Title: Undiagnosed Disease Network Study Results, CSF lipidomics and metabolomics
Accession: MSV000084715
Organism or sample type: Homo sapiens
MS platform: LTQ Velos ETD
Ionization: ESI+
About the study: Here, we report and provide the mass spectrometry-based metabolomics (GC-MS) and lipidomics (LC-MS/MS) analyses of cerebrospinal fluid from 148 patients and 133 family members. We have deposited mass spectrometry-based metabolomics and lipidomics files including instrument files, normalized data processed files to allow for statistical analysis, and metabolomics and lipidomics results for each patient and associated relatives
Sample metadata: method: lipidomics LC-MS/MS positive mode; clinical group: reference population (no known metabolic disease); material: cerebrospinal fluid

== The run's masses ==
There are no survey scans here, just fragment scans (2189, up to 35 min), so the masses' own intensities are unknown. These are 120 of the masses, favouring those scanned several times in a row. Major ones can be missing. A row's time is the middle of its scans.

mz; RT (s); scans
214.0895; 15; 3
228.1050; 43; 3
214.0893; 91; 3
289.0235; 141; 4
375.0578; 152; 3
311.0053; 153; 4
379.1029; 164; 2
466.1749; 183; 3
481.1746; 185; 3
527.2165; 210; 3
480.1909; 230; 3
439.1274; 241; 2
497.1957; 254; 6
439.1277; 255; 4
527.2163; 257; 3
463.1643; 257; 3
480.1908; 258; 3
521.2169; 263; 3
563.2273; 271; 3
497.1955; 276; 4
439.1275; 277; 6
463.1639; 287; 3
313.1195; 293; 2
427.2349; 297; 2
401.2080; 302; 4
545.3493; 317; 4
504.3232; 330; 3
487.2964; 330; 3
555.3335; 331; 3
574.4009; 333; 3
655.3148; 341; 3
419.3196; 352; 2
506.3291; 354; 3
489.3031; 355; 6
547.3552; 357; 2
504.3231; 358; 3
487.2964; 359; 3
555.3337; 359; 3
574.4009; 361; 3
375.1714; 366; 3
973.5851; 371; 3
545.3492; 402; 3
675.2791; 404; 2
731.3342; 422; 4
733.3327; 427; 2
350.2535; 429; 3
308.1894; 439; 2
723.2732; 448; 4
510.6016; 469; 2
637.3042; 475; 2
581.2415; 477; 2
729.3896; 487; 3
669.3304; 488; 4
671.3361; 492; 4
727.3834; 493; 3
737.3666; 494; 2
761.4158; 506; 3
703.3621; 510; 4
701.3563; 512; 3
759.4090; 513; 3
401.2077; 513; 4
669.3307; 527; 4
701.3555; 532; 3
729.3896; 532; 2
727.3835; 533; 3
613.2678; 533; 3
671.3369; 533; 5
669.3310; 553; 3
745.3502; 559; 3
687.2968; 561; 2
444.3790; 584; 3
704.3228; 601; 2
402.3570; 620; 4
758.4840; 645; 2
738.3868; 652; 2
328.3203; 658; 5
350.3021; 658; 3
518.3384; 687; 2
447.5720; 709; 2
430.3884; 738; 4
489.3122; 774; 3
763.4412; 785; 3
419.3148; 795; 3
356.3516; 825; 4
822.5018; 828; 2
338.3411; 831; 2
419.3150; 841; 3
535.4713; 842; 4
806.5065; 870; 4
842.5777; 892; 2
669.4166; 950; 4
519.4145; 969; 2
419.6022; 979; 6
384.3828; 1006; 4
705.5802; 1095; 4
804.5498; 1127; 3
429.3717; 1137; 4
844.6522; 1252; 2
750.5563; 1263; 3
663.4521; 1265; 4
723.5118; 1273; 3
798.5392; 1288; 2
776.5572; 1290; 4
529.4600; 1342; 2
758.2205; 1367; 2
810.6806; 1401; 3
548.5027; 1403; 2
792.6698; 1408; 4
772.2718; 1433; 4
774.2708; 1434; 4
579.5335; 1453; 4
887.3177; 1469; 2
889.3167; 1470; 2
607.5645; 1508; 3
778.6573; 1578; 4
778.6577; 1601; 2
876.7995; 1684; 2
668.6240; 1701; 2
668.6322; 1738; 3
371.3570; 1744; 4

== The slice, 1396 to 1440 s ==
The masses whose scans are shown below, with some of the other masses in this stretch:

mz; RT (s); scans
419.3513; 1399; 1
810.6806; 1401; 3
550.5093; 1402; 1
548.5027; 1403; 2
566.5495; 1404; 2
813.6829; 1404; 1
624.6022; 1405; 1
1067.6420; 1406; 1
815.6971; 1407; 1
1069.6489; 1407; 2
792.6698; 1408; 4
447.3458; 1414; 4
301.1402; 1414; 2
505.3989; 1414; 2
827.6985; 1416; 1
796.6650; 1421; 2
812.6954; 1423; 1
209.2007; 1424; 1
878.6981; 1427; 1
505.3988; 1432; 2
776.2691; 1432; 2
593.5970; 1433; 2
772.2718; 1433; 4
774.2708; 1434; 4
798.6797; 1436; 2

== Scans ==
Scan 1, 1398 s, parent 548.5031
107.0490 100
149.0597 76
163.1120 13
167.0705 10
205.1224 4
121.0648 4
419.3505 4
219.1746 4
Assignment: Likely Irganox 1076, CCCCCCCCCCCCCCCCCCOC(=O)CCc1cc(C(C)(C)C)c(O)c(C(C)(C)C)c1 or a close isomer (C35H62O3, [M+NH4]+).
Assigned peaks: 205.1224 = C13H17O2+; 167.0705 = C9H11O3+; 163.1120 = C11H15O+; 149.0597 = C9H9O2+; 107.0490 = C7H7O+

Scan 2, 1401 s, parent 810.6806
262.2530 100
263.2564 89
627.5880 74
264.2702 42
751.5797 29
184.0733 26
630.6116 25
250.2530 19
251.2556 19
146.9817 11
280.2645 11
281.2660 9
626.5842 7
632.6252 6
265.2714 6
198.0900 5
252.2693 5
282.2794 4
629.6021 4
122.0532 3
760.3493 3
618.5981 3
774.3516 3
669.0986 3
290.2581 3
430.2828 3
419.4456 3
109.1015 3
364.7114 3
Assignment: Likely the lipid HexCer 42:2;O2 (C48H91NO8, [M+H]+).

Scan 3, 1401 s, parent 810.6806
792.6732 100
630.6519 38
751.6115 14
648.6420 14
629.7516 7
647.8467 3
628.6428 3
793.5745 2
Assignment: Tentatively the lipid HexCer 42:2;O2 (C48H91NO8, [M+H]+).
Assigned peaks: 792.6732 = C48H90NO7+ (loss of H2O); 648.6420 = C46H82N+

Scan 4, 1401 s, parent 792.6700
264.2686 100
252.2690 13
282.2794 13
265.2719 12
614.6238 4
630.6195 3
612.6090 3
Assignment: Likely the lipid HexCer 42:2;O2 (C48H91NO8, [M+H-H2O]+).
Assigned peaks: 614.6238 = C42H80NO+; 282.2794 = C18H36NO+; 264.2686 = C18H34N+; 252.2690 = C17H34N+

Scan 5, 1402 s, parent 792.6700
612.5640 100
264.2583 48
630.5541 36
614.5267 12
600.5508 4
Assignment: Likely the lipid HexCer 42:2;O2 (C48H91NO8, [M+H-H2O]+). A better scan would help confirm this.
Assigned peaks: 614.5267 = C40H70O4+•; 612.5640 = C45H72+•

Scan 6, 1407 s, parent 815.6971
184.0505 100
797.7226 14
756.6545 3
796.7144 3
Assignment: Ion formula probably C47H96N2O6P+. A better scan would help confirm this.

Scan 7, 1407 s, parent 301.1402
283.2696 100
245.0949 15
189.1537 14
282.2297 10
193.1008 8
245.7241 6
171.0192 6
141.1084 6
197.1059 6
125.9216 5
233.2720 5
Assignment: Composition C16H22NaO4+; not identified further. This ion alone may not settle the call.

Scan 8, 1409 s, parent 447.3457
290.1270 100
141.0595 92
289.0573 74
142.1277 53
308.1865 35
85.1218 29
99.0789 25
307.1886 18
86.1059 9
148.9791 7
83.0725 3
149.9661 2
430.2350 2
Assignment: Ion formula probably C28H47O4+. Much of the strong signal is not assigned to this ion.

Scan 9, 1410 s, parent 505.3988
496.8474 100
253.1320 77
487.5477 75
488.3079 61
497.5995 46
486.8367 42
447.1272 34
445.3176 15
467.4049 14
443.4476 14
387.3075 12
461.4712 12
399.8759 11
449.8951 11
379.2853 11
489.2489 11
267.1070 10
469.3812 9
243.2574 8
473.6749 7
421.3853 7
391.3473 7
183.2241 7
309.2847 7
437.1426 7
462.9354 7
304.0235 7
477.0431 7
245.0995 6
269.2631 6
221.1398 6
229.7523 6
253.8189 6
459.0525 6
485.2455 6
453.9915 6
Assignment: Ion formula probably C30H53N2O4+. A better scan would help confirm this.

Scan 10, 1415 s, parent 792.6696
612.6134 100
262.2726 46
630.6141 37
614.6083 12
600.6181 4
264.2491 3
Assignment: Ion formula probably C48H90NO7+.

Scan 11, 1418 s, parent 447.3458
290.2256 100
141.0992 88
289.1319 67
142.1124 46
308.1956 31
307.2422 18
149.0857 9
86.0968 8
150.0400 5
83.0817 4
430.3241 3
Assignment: Ion formula probably C28H47O4+. A better scan would help confirm this. Much of the strong signal is not assigned to this ion.

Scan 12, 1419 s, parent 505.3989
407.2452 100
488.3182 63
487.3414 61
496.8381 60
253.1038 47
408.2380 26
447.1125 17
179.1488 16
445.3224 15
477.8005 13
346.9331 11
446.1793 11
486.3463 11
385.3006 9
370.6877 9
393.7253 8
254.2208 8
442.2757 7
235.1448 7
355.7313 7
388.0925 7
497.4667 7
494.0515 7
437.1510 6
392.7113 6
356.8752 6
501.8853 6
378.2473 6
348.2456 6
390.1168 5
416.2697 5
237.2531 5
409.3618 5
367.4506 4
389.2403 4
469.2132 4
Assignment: Ion formula probably C30H53N2O4+. A better scan would help confirm this. Much of the strong signal is not assigned to this ion.

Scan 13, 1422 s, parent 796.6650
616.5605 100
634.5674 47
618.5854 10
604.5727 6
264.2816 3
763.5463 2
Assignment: Composition C47H90NO8+; not identified further. A better scan would help confirm this.

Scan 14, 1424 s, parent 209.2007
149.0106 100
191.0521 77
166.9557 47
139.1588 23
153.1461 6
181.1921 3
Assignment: Composition C13H25N2+; not identified further. A better scan would help confirm this. Much of the strong signal is not assigned to this ion.

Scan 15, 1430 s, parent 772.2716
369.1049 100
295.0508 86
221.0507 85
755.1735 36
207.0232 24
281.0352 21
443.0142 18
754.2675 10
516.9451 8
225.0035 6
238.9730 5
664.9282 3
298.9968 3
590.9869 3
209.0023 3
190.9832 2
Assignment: Likely siloxane background ion. A better scan would help confirm this.

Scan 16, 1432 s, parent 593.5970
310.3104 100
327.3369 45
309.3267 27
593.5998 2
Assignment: Likely CCCCCCCCCCCCCCCCCC(=O)NCCNC(=O)CCCCCCCCCCCCCCCCC or a close isomer (C38H76N2O2, [M+H]+). Class: Fatty Acyls.
Assigned peaks: 593.5998 = C38H77N2O2+ (precursor); 327.3369 = C20H43N2O+; 310.3104 = C20H40NO+; 309.3267 = C20H41N2+

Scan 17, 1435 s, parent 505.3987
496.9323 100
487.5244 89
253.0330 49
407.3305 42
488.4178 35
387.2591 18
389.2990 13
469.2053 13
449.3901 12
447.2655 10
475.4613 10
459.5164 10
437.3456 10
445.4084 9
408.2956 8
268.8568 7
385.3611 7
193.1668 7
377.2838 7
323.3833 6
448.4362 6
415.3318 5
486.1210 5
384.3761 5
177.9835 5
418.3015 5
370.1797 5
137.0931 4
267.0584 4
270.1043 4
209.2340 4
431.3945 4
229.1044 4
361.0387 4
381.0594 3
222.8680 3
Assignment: Ion formula probably C30H53N2O4+. A better scan would help confirm this. Much of the strong signal is not assigned to this ion.

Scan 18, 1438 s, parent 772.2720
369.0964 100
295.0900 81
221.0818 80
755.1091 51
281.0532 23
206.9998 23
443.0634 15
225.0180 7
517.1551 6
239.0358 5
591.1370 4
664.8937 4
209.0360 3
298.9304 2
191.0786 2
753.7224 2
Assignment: Likely siloxane background ion. A better scan would help confirm this.

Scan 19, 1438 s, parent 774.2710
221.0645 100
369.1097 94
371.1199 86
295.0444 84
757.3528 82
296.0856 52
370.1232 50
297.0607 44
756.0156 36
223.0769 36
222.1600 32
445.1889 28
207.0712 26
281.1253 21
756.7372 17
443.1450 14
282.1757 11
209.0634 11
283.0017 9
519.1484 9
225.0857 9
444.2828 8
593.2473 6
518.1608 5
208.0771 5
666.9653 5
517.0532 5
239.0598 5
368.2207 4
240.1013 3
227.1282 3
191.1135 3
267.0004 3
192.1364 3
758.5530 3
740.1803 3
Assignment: Likely siloxane background ion. A better scan would help confirm this.

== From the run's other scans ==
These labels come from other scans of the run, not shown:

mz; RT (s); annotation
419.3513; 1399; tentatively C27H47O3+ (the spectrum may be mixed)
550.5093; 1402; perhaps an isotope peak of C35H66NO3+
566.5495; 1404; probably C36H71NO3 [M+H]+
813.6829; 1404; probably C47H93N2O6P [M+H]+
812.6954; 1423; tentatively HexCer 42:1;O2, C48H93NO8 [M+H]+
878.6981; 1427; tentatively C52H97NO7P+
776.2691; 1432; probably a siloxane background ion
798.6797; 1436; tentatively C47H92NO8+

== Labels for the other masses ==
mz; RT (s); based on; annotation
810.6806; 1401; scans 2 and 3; likely HexCer 42:2;O2, C48H91NO8 [M+H]+
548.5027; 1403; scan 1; likely Irganox 1076 or an isomer, C35H62O3 [M+NH4]+, usually a lab contaminant
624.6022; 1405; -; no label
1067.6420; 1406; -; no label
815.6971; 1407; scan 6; tentatively C47H96N2O6P+
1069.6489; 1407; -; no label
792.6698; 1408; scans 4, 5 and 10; likely HexCer 42:2;O2, C48H91NO8 [M+H-H2O]+
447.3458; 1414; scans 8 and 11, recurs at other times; tentatively C28H47O4+ (the spectrum may be mixed) (perhaps background, or a peak's tail)
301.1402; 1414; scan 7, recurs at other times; probably C16H22NaO4+ (perhaps background, or a peak's tail)
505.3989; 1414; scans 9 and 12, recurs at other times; tentatively C30H53N2O4+ (perhaps background, or a peak's tail)
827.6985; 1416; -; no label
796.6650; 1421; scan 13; probably C47H90NO8+
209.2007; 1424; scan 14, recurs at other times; probably C13H25N2+ (the spectrum may be mixed) (perhaps background, or a peak's tail)
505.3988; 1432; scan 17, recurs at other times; tentatively C30H53N2O4+ (the spectrum may be mixed) (perhaps background, or a peak's tail)
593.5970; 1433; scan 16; likely CCCCCCCCCCCCCCCCCC(=O)NCCNC(=O)CCCCCCCCCCCCCCCCC or an isomer, C38H76N2O2 [M+H]+, usually a lab contaminant
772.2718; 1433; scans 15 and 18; probably a siloxane background ion
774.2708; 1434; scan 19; probably a siloxane background ion